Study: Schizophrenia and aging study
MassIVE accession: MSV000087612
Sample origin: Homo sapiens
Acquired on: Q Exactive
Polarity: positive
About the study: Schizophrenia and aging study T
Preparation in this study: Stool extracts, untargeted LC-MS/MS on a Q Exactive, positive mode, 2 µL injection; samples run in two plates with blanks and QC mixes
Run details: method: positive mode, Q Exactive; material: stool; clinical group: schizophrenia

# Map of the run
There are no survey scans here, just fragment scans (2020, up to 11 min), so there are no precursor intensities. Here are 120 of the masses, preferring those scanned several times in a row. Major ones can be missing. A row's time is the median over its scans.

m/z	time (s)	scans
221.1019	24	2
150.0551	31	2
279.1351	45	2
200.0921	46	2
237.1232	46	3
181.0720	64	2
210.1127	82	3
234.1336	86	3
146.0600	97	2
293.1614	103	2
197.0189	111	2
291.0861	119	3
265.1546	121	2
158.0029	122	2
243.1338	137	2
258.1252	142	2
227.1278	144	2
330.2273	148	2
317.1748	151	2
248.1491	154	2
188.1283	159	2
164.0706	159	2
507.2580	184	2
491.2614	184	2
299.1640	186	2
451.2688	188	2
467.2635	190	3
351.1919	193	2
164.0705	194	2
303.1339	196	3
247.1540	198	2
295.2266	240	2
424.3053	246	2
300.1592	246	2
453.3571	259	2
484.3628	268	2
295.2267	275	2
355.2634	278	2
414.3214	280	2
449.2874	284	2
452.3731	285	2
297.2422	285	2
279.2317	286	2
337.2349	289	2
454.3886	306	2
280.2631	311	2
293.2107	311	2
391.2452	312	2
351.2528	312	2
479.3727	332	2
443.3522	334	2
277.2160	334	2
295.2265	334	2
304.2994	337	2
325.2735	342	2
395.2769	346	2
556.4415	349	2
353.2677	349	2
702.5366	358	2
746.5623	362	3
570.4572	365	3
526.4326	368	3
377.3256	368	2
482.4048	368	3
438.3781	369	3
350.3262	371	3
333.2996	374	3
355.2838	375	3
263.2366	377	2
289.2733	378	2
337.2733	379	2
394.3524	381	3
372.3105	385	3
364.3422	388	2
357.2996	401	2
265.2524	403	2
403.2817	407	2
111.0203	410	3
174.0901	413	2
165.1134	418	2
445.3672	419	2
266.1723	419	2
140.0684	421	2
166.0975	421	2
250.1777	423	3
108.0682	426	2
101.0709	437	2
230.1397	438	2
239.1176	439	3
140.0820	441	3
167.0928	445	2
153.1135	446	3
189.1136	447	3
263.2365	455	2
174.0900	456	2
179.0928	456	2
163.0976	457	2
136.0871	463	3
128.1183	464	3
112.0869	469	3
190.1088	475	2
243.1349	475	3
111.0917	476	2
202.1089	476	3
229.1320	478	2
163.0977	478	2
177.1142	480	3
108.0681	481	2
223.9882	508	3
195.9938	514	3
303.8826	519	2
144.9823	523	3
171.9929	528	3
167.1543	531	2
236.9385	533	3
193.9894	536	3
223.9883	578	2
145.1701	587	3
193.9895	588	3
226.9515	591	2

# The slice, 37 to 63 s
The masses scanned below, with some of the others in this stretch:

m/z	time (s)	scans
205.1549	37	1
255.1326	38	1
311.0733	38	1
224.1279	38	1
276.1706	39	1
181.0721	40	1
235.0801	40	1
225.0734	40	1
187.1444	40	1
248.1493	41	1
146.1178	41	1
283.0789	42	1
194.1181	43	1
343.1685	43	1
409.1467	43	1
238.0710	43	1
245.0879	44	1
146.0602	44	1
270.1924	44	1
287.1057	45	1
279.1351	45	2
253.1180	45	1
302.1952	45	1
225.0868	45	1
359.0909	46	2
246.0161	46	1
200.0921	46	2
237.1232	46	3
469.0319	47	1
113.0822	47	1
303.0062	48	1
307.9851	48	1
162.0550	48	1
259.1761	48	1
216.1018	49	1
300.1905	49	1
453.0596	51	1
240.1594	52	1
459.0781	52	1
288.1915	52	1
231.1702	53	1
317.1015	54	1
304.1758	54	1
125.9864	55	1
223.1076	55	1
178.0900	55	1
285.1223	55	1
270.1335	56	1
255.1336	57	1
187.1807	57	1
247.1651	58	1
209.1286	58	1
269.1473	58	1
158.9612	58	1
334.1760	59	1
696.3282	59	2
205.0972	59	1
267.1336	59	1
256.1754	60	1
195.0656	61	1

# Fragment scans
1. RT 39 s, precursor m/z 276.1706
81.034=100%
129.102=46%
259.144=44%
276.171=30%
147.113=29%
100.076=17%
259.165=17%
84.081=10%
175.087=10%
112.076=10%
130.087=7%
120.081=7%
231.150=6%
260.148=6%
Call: Ion formula C15H22N3O2+; adduct and structure open.
Candidates for C15H21N3O2 [M+H]+, with the chance of each: 0.28 3-(4-aminobutyl)-6-benzylpiperazine-2,5-dione, NCCCCC1NC(=O)C(Cc2ccccc2)NC1=O | 0.72 none of these
Assigned peaks: 81.034: C5H5O+ | 84.081: C5H10N+ | 100.076: C5H10NO+ | 112.076: C6H10NO+ | 120.081: C8H10N+ | 129.102: C6H13N2O+ | 130.087: C6H12NO2+ | 147.113: C6H15N2O2+ | 175.087: C10H11N2O+ | 231.150: C14H19N2O+ (loss of CH3NO) | 259.144: C15H19N2O2+ (loss of NH3) | 276.171: C15H22N3O2+ (precursor)

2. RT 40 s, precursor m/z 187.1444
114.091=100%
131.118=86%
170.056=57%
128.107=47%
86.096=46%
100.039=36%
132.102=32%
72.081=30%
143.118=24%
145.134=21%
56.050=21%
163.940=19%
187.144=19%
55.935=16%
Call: Ion C9H19N2O2+, likely [M+H]+ of C9H18N2O2; structure open.
Candidates for C9H18N2O2 [M+H]+, with the chance of each: 0.21 N-(4-acetamidobutyl)propanamide, CCC(=O)NCCCCNC(C)=O (in silico) | 0.79 none of these
Assigned peaks: 56.050: C3H6N+ | 72.081: C4H10N+ | 86.096: C5H12N+ | 100.039: C4H6NO2+ (loss of C5H13N) | 114.091: C6H12NO+ (loss of C3H7NO) | 128.107: C7H14NO+ (loss of C2H5NO) | 131.118: C6H15N2O+ (loss of C3H4O) | 132.102: C6H14NO2+ (loss of C3H5N) | 143.118: C7H15N2O+ (loss of C2H4O) | 145.134: C7H17N2O+ (loss of C2H2O) | 187.144: C9H19N2O2+ (precursor)

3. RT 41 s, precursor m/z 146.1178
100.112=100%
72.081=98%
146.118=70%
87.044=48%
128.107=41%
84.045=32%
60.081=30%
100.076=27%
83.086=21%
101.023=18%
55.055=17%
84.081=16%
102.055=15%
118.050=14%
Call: Ion formula C7H16NO2+; adduct and structure open.
Assigned peaks: 55.055: C4H7+ (loss of C3H9NO2) | 60.081: C3H10N+ (loss of C4H6O2) | 72.081: C4H10N+ (loss of C3H6O2) | 83.086: C6H11+ (loss of CH5NO2) | 84.045: C4H6NO+ | 84.081: C5H10N+ (loss of C2H6O2) | 87.044: C4H7O2+ (loss of C3H9N) | 100.076: C5H10NO+ (loss of C2H6O) | 100.112: C6H14N+ (loss of CH2O2) | 102.055: C4H8NO2+ (loss of C3H8) | 128.107: C7H14NO+ (loss of H2O) | 146.118: C7H16NO2+ (precursor)

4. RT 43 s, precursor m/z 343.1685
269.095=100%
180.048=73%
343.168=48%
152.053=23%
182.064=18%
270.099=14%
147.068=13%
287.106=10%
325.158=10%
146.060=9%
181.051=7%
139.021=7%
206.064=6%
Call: Ion C16H27N2O4S+, likely [M+H]+ of C16H26N2O4S; structure open.
Assigned peaks: 139.021: C7H7OS+ | 146.060: C9H8NO+ | 147.068: C9H9NO+• | 152.053: C8H10NS+ | 180.048: C9H10NOS+ | 182.064: C9H12NOS+ | 269.095: C12H17N2O3S+ (loss of C4H10O) | 287.106: C12H19N2O4S+ (loss of C4H8) | 325.158: C16H25N2O3S+ (loss of H2O) | 343.168: C16H27N2O4S+ (precursor)

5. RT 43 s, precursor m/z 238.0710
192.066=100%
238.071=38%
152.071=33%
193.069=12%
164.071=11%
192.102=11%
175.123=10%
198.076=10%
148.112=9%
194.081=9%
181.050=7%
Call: Ion formula C11H12NO5+; adduct and structure open.
Assigned peaks: 152.071: C8H10NO2+ (loss of C3H2O3) | 164.071: C9H10NO2+ (loss of C2H2O3) | 181.050: C9H9O4+ (loss of C2H3NO) | 192.066: C10H10NO3+ (loss of CH2O2) | 194.081: C10H12NO3+ (loss of CO2) | 238.071: C11H12NO5+ (precursor)

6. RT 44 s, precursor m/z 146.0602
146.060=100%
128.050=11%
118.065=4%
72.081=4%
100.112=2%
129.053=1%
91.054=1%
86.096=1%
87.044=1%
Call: Ion formula C9H8NO+; adduct and structure open.
Assigned peaks: 91.054: C7H7+ (loss of C2HNO) | 118.065: C8H8N+ (loss of CO) | 128.050: C9H6N+ (loss of H2O) | 146.060: C9H8NO+ (precursor)

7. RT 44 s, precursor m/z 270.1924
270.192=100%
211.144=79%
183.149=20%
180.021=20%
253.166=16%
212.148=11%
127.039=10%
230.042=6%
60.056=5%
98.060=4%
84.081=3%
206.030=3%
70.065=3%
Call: [M+H]+ of C12H23N5O2; a weak lead is cyclo(L-Leu-Arg), CC(C)CC1NC(=O)C(CCCNC(=N)N)NC1=O or something close to it.
Candidates for C12H23N5O2 [M+H]+, with the chance of each: 0.36 cyclo(L-Leu-Arg), CC(C)CC1NC(=O)C(CCCNC(=N)N)NC1=O | 0.08 CCC(C)C1NC(=O)C(CCCNC(=N)N)NC1=O (in silico) | 0.56 none of these
Assigned peaks: 70.065: C4H8N+ | 84.081: C5H10N+ | 98.060: C5H8NO+ | 183.149: C10H19N2O+ (loss of C2H5N3O) | 211.144: C11H19N2O2+ (loss of CH5N3) | 253.166: C12H21N4O2+ (loss of NH3) | 270.192: C12H24N5O2+ (precursor)

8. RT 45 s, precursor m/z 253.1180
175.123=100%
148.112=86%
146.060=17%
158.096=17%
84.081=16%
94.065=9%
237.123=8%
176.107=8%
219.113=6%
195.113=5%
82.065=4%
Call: Tentative composition C12H17N2O4+.
Assigned peaks: 82.065: C5H8N+ | 84.081: C5H10N+ | 94.065: C6H8N+ | 146.060: C9H8NO+ | 148.112: C10H14N+ | 158.096: C11H12N+ (loss of CH5NO4) | 175.123: C11H15N2+ (loss of CH2O4) | 176.107: C11H14NO+ (loss of CH3NO3) | 195.113: C10H15N2O2+ (loss of C2H2O2)

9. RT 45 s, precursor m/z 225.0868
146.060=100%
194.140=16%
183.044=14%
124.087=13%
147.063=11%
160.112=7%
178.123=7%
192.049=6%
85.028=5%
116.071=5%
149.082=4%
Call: Ion formula C10H13N2O4+; adduct and structure open.
Assigned peaks: 85.028: C4H5O2+ | 116.071: C5H10NO2+ | 146.060: C9H8NO+ (loss of CH5NO3)

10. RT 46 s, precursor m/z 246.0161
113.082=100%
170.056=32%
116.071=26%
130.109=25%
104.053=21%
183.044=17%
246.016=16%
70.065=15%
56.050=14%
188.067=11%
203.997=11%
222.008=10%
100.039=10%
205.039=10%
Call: Tentative composition C10H9KNO4+. This ion alone may not settle the call. Much of the strong signal is not assigned to this ion.

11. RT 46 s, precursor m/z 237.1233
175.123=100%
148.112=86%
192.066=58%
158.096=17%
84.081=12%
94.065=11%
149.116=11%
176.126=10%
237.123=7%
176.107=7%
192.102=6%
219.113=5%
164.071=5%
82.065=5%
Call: Ion formula C12H17N2O3+; adduct and structure open.
Candidates for C12H18N2O4 [M+H-H2O]+, with the chance of each: 0.15 pyrraline, NC(CCCCn1c(C=O)ccc1CO)C(=O)O | 0.85 none of these
Assigned peaks: 82.065: C5H8N+ | 84.081: C5H10N+ | 94.065: C6H8N+ | 148.112: C10H14N+ (loss of C2H3NO3) | 158.096: C11H12N+ (loss of CH5NO3) | 164.071: C9H10NO2+ (loss of C3H7NO) | 175.123: C11H15N2+ (loss of CH2O3) | 176.107: C11H14NO+ (loss of CH3NO2) | 192.066: C10H10NO3+ (loss of C2H7N) | 192.102: C11H14NO2+ (loss of CH3NO) | 219.113: C12H15N2O2+ (loss of H2O) | 237.123: C12H17N2O3+ (precursor)

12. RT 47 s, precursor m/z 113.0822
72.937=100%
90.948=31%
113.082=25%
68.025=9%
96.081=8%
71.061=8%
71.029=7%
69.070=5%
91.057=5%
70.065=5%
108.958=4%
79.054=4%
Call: Ion C4H9N4+, likely [M+H]+ of C4H8N4; structure open. Much of the strong signal is not assigned to this ion.

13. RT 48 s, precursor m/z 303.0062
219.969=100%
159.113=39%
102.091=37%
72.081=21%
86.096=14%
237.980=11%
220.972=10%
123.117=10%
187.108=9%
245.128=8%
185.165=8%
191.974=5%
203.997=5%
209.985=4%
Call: By mass alone: 102.091 C5H12NO+, 86.096 C5H12N+, 72.081 C4H10N+.

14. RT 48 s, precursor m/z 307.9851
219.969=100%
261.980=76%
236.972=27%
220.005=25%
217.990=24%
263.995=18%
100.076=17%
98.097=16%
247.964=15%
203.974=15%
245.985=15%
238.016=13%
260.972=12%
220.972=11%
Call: Precursor loses CO2 to 263.995, CH2O2 to 261.980, C2H4O2 to 247.964. By mass alone: 100.076 C5H10NO+, 98.097 C6H12N+.

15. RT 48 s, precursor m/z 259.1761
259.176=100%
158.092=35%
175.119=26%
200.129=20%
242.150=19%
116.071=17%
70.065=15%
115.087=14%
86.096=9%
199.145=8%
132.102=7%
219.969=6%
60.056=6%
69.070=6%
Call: C11H22N4O3, seen as [M+H]+. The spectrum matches Arg-C5:0, CCCCC(=O)NC(CCCNC(=N)N)C(=O)O (MSI level 2).
Assigned peaks: 70.065: C4H8N+ | 86.096: C5H12N+ | 115.087: C5H11N2O+ | 116.071: C5H10NO2+ | 158.092: C6H12N3O2+ (piece *C(CCCNC(=N)N)C(=O)O) | 175.119: C6H15N4O2+ (piece *NC(CCCNC(=N)N)C(=O)O) | 199.145: C10H19N2O2+ (loss of CH4N2O) | 200.129: C10H18NO3+ (piece *CCCC(NC(=O)CCCC)C(=O)O) | 242.150: C11H20N3O3+ (loss of NH3) | 259.176: C11H23N4O3+ (precursor)

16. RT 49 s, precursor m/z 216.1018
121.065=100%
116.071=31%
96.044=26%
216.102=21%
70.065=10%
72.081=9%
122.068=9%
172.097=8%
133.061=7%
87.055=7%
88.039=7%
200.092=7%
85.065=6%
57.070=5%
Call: Ion formula C13H14NO2+; adduct and structure open.
Assigned peaks: 57.070: C4H9+ | 70.065: C4H8N+ | 85.065: C5H9O+ | 88.039: C3H6NO2+ | 96.044: C5H6NO+ | 116.071: C5H10NO2+ | 121.065: C8H9O+ (loss of C5H5NO) | 216.102: C13H14NO2+ (precursor)

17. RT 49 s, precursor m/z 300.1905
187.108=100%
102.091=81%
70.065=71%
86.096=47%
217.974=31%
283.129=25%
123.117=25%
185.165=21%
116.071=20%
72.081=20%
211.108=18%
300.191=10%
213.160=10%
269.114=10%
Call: Ion C14H26N3O4+, likely [M+H]+ of C14H25N3O4; structure open.
Candidates for C14H25N3O4 [M+H]+, with the chance of each: 0.11 Ile-Pro-Ala, CCC(C)C(N)C(=O)N1CCCC1C(=O)NC(C)C(=O)O | 0.89 none of these
Assigned peaks: 70.065: C4H8N+ | 72.081: C4H10N+ | 86.096: C5H12N+ | 102.091: C5H12NO+ | 116.071: C5H10NO2+ | 123.117: C9H15+ | 185.165: C10H21N2O+ | 187.108: C8H15N2O3+ | 211.108: C10H15N2O3+ (loss of C4H11NO) | 213.160: C11H21N2O2+ (loss of C3H5NO2) | 300.191: C14H26N3O4+ (precursor)

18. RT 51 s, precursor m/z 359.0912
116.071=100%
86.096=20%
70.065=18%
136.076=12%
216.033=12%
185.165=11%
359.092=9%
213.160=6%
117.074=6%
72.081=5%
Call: Ion C14H19N2O7S+, likely [M+H]+ of C14H18N2O7S; structure open.
Candidates for C14H18N2O7S [M+H]+, with the chance of each: 0.21 NC(Cc1ccc(OS(=O)(=O)O)cc1)C(=O)N1CCCC1C(=O)O (in silico) | 0.79 none of these
Assigned peaks: 70.065: C4H8N+ | 72.081: C4H10N+ | 86.096: C5H12N+ | 116.071: C5H10NO2+ | 136.076: C8H10NO+ | 216.033: C8H10NO4S+ | 359.092: C14H19N2O7S+ (precursor)

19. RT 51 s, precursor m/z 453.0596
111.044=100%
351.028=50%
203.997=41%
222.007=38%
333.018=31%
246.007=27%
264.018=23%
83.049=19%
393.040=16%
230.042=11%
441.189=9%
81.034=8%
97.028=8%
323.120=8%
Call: Precursor loses C2H4O2 to 393.040. Tentative formulas, best first: C18H17N2O10S+, score 0.57. If right, neutral C18H16N2O10S, [M+H]+. Assuming C18H17N2O10S+: fragment formulas: 393.040 C16H13N2O8S+, 351.028 C14H11N2O7S+, 333.018 C14H9N2O6S+, 264.018 C8H10NO7S+, 246.007 C8H8NO6S+, 222.007 C6H8NO6S+, 203.997 C6H6NO5S+, 111.044 C6H7O2+, 97.028 C5H5O2+, 83.049 C5H7O+, 81.034 C5H5O+.

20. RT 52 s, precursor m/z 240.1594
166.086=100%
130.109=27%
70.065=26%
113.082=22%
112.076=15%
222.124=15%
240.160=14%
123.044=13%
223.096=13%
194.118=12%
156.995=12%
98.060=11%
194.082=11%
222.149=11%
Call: Ion formula C13H22NO3+; adduct and structure open.
Candidates for C13H21NO3 [M+H]+, with the chance of each: 0.11 Salbutamol, CC(C)(C)NCC(O)c1ccc(O)c(CO)c1 | 0.89 none of these
Assigned peaks: 70.065: C4H8N+ | 98.060: C5H8NO+ | 112.076: C6H10NO+ | 123.044: C7H7O2+ | 166.086: C9H12NO2+ (loss of C4H10O) | 194.118: C11H16NO2+ (loss of C2H6O) | 222.149: C13H20NO2+ (loss of H2O) | 240.160: C13H22NO3+ (precursor)

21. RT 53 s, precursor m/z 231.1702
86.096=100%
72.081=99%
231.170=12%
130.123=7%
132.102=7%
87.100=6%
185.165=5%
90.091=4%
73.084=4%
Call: C11H22N2O3, seen as [M+H]+. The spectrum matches ValylIsoleucine, C(C)C(C)C(NC(=O)C(N)C(C)C)C(=O)O (MSI level 2). Ambiguous: Leucylvaline (CC(C)CC(N)C(=O)NC(C(=O)O)C(C)C) fits too.
Assigned peaks: 72.081: C4H10N+ | 86.096: C5H12N+ | 132.102: C6H14NO2+ (loss of C5H9NO) | 185.165: C10H21N2O+ (loss of CH2O2) | 231.170: C11H23N2O3+ (precursor)

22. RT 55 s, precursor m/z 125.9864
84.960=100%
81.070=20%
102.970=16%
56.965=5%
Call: Probably not a sample metabolite as such: calcium adduct ion, CaC3H4NO2+.

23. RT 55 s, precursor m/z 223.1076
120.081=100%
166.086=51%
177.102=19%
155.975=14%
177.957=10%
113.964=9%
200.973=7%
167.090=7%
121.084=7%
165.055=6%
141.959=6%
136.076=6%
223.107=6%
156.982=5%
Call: [M+H]+ of C11H14N2O3; probably Glycyl-phenylalanine, NCC(=O)NC(Cc1ccccc1)C(=O)O or a near isomer.
Assigned peaks: 120.081: C8H10N+ | 136.076: C8H10NO+ (loss of C3H5NO2) | 165.055: C9H9O3+ (loss of C2H6N2) | 166.086: C9H12NO2+ (loss of C2H3NO) | 177.102: C10H13N2O+ (loss of CH2O2) | 223.107: C11H15N2O3+ (precursor)

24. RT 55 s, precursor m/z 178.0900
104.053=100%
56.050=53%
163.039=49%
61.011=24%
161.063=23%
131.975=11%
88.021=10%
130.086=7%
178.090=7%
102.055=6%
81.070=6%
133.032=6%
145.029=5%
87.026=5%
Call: [M+H]+ of C7H15NO2S, probably Methionine ethyl ester, CCOC(=O)C(N)CCSC.
Candidates for C7H15NO2S [M+H]+, with the chance of each: 0.80 Methionine ethyl ester, CCOC(=O)C(N)CCSC | 0.20 none of these
Assigned peaks: 56.050: C3H6N+ | 61.011: C2H5S+ | 81.070: C6H9+ | 87.026: C4H7S+ (loss of C3H9NO2) | 88.021: C3H6NS+ (loss of C4H10O2) | 102.055: C4H8NO2+ (piece *C(N)C(=O)OCC) | 104.053: C4H10NS+ (piece *C(N)CCSC) | 130.086: C6H12NO2+ (loss of CH4S) | 133.032: C5H9O2S+ (loss of C2H7N) | 161.063: C7H13O2S+ (loss of NH3) | 178.090: C7H16NO2S+ (precursor)

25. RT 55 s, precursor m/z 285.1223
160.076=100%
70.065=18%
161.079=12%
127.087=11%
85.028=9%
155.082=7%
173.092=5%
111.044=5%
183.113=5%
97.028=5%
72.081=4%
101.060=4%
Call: By mass alone: 155.082 C7H11N2O2+, 127.087 C6H11N2O+, 111.044 C6H7O2+, 85.028 C4H5O2+, 70.065 C4H8N+. Possible markers: 70.065 (proline immonium). Tentative formulas, best first: C11H18ClN6O+, score 0.10.

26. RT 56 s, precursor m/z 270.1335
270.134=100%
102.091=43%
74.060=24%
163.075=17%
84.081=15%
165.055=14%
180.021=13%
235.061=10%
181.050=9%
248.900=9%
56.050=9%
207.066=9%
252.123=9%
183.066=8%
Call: Ion formula C13H20NO5+; adduct and structure open.
Assigned peaks: 56.050: C3H6N+ | 74.060: C3H8NO+ | 84.081: C5H10N+ | 102.091: C5H12NO+ | 163.075: C10H11O2+ | 165.055: C9H9O3+ | 181.050: C9H9O4+ (loss of C4H11NO) | 183.066: C9H11O4+ (loss of C4H9NO) | 207.066: C11H11O4+ | 252.123: C13H18NO4+ (loss of H2O) | 270.134: C13H20NO5+ (precursor)

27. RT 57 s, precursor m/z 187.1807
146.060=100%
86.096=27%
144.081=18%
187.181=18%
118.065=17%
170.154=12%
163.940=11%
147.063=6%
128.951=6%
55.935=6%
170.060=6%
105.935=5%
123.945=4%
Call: Ion C10H23N2O+, likely [M+H]+ of C10H22N2O; structure open. Much of the strong signal is not assigned to this ion.

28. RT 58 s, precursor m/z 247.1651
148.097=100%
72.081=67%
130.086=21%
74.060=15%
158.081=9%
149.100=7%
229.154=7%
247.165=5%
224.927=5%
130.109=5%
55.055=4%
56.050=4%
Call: Ion formula C11H23N2O4+; adduct and structure open. Likely class: Carboxylic acids and derivatives.
Assigned peaks: 55.055: C4H7+ | 56.050: C3H6N+ | 72.081: C4H10N+ | 74.060: C3H8NO+ | 130.086: C6H12NO2+ | 148.097: C6H14NO3+ (loss of C5H9NO) | 158.081: C7H12NO3+ (loss of C4H11NO) | 229.154: C11H21N2O3+ (loss of H2O) | 247.165: C11H23N2O4+ (precursor)

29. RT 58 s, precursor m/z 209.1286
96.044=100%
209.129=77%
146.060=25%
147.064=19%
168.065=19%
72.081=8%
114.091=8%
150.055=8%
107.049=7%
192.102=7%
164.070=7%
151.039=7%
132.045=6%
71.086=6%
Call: Ion formula C11H17N2O2+; adduct and structure open.
Assigned peaks: 71.086: C5H11+ | 72.081: C4H10N+ | 96.044: C5H6NO+ | 107.049: C7H7O+ | 114.091: C6H12NO+ (loss of C5H5NO) | 132.045: C8H6NO+ | 146.060: C9H8NO+ | 150.055: C8H8NO2+ (loss of C3H9N) | 164.070: C9H10NO2+ (loss of C2H7N) | 192.102: C11H14NO2+ (loss of NH3) | 209.129: C11H17N2O2+ (precursor)

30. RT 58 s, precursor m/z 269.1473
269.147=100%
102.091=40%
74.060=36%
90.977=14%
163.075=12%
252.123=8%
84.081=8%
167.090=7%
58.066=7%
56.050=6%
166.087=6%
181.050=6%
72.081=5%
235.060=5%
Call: [M+Na]+ of C11H22N2O4; a weak lead is CCOC(=O)C(NC(=O)C(N)C(C)C)C(C)O or something close to it. This ion alone may not settle the call.
Assigned peaks: 56.050: C3H6N+ | 58.066: C3H8N+ | 72.081: C4H10N+ | 74.060: C3H8NO+ | 84.081: C5H10N+ | 102.091: C5H12NO+ | 163.075: C10H11O2+ | 166.087: C9H12NO2+ | 269.147: C11H22N2NaO4+ (precursor)

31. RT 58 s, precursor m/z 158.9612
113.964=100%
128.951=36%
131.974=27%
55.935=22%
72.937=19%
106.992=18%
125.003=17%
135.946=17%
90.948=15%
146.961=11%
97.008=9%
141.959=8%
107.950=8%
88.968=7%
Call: Likely inorganic or metal-containing ion.

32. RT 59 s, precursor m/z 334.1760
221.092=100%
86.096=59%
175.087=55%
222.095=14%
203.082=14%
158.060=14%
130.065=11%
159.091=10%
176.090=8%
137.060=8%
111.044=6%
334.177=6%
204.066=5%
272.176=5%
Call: Ion C17H24N3O4+, likely [M+H]+ of C17H23N3O4; structure open. Likely class: Carboxylic acids and derivatives.
Candidates for C17H23N3O4 [M+H]+, with the chance of each: 0.11 CC(C)CC(N)C(=O)NC(CC1C(=O)Nc2ccccc21)C(=O)O (in silico) | 0.89 none of these
Assigned peaks: 86.096: C5H12N+ | 111.044: C6H7O2+ | 130.065: C9H8N+ | 137.060: C8H9O2+ | 158.060: C10H8NO+ | 159.091: C10H11N2+ | 175.087: C10H11N2O+ | 203.082: C11H11N2O2+ | 204.066: C11H10NO3+ | 221.092: C11H13N2O3+ | 272.176: C16H22N3O+ (loss of CH2O3) | 334.177: C17H24N3O4+ (precursor)

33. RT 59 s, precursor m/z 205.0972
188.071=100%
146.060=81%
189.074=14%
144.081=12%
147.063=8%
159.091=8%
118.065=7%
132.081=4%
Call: C11H12N2O2, seen as [M+H]+. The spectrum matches Tryptophan, NC(Cc1c[nH]c2ccccc12)C(=O)O (MSI level 2). Could also be O=C(O)CNCc1c[nH]c2ccccc12.
Assigned peaks: 118.065: C8H8N+ (loss of C3H5NO2) | 132.081: C9H10N+ (loss of C2H3NO2) | 144.081: C10H10N+ (loss of CH3NO2) | 146.060: C9H8NO+ (loss of C2H5NO) | 159.091: C10H11N2+ (loss of CH2O2) | 188.071: C11H10NO2+ (loss of NH3)

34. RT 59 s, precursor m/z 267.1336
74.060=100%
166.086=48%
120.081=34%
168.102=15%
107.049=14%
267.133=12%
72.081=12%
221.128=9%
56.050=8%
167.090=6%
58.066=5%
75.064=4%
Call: Level 2: H-Thr-Phe-OH | C13H18N2O4 | [M+H]+ | CC(O)C(N)C(=O)NC(Cc1ccccc1)C(=O)O.
Assigned peaks: 56.050: C3H6N+ | 58.066: C3H8N+ | 72.081: C4H10N+ | 74.060: C3H8NO+ | 120.081: C8H10N+ phenylalanine immonium | 166.086: C9H12NO2+ (piece *NC(Cc1ccccc1)C(=O)O) | 221.128: C12H17N2O2+ (loss of CH2O2) | 267.133: C13H19N2O4+ (precursor)

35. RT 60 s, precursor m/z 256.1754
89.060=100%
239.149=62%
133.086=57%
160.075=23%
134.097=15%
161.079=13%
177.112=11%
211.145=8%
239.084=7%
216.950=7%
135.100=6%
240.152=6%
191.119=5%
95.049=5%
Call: Tentatively pentaethylene glycol, OCCOCCOCCOCCOCCO (C10H22O6, [M+NH4]+).
Candidates for C10H22O6 [M+NH4]+, with the chance of each: 0.54 pentaethylene glycol, OCCOCCOCCOCCOCCO | 0.46 none of these
Assigned peaks: 89.060: C4H9O2+ | 95.049: C6H7O+ | 133.086: C6H13O3+ | 177.112: C8H17O4+ | 239.149: C10H23O6+ (loss of NH3)

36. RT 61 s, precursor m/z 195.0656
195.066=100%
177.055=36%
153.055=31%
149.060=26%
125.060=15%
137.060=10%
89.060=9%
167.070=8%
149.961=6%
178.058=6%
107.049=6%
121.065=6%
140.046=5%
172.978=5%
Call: Ion C10H11O4+, likely [M+H]+ of C10H10O4; structure open.
Assigned peaks: 107.049: C7H7O+ (loss of C3H4O3) | 121.065: C8H9O+ (loss of C2H2O3) | 125.060: C7H9O2+ (loss of C3H2O2) | 137.060: C8H9O2+ (loss of C2H2O2) | 149.060: C9H9O2+ (loss of CH2O2) | 153.055: C8H9O3+ (loss of C2H2O) | 167.070: C9H11O3+ (loss of CO) | 177.055: C10H9O3+ (loss of H2O) | 195.066: C10H11O4+ (precursor)

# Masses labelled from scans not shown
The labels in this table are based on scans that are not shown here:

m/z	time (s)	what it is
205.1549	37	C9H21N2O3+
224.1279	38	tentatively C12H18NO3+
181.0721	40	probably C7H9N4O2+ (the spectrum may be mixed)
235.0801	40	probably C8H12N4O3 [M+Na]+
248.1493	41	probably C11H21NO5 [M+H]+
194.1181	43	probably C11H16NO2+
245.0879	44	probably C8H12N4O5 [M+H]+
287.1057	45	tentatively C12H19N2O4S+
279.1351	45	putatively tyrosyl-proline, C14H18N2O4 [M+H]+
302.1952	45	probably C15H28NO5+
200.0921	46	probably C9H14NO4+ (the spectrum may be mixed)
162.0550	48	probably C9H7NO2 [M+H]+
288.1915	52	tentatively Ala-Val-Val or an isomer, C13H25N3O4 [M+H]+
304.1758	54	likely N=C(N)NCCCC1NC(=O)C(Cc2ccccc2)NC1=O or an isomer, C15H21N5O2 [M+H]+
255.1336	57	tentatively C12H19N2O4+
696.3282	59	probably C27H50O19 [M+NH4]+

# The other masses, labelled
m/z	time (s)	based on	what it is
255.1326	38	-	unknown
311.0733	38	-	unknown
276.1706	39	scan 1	C15H22N3O2+
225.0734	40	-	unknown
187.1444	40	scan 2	probably C9H18N2O2 [M+H]+
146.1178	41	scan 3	C7H16NO2+
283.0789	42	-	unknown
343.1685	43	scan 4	probably C16H26N2O4S [M+H]+
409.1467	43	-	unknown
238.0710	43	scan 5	C11H12NO5+
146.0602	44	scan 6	C9H8NO+
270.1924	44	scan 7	tentatively cyclo(L-Leu-Arg) or an isomer, C12H23N5O2 [M+H]+
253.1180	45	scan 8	tentatively C12H17N2O4+
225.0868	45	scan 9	C10H13N2O4+
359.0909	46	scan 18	probably C14H18N2O7S [M+H]+
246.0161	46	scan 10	tentatively C10H9KNO4+ (the spectrum may be mixed)
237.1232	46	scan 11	C12H17N2O3+
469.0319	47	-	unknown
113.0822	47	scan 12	probably C4H8N4 [M+H]+ (the spectrum may be mixed)
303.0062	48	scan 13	unknown
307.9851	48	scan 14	unknown
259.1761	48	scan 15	putatively Arg-C5:0, C11H22N4O3 [M+H]+
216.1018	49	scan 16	C13H14NO2+
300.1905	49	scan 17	probably C14H25N3O4 [M+H]+
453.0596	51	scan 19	unknown
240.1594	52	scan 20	C13H22NO3+
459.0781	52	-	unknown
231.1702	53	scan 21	putatively ValylIsoleucine or an isomer, C11H22N2O3 [M+H]+
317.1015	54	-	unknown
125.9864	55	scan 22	probably a calcium adduct ion
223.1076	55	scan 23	likely Glycyl-phenylalanine or an isomer, C11H14N2O3 [M+H]+
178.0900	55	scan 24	likely Methionine ethyl ester, C7H15NO2S [M+H]+
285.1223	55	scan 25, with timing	probably [M+K]+ of the molecule that gives 269.1473 (tentatively CCOC(=O)C(NC(=O)C(N)C(C)C)C(C)O or an isomer)
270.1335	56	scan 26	C13H20NO5+
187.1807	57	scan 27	probably C10H22N2O [M+H]+ (the spectrum may be mixed)
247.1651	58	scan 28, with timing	probably [M+H]+ of the molecule that gives 269.1473 (tentatively CCOC(=O)C(NC(=O)C(N)C(C)C)C(C)O or an isomer)
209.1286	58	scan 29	C11H17N2O2+
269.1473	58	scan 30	tentatively CCOC(=O)C(NC(=O)C(N)C(C)C)C(C)O or an isomer, C11H22N2O4 [M+Na]+
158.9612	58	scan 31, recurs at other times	probably an inorganic or metal-containing ion (perhaps background, or a peak's tail)
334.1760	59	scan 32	probably C17H23N3O4 [M+H]+
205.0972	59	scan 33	putatively Tryptophan or an isomer, C11H12N2O2 [M+H]+
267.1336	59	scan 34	putatively H-Thr-Phe-OH, C13H18N2O4 [M+H]+
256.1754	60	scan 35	tentatively pentaethylene glycol, C10H22O6 [M+NH4]+, usually a lab contaminant
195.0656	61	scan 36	probably C10H10O4 [M+H]+

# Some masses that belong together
- At 58 s, 3 masses probably come from one molecule, tentatively CCOC(=O)C(NC(=O)C(N)C(C)C)C(C)O or an isomer (C11H22N2O4): 269.1473 [M+Na]+, 247.1651 [M+H]+ and 285.1223 [M+K]+.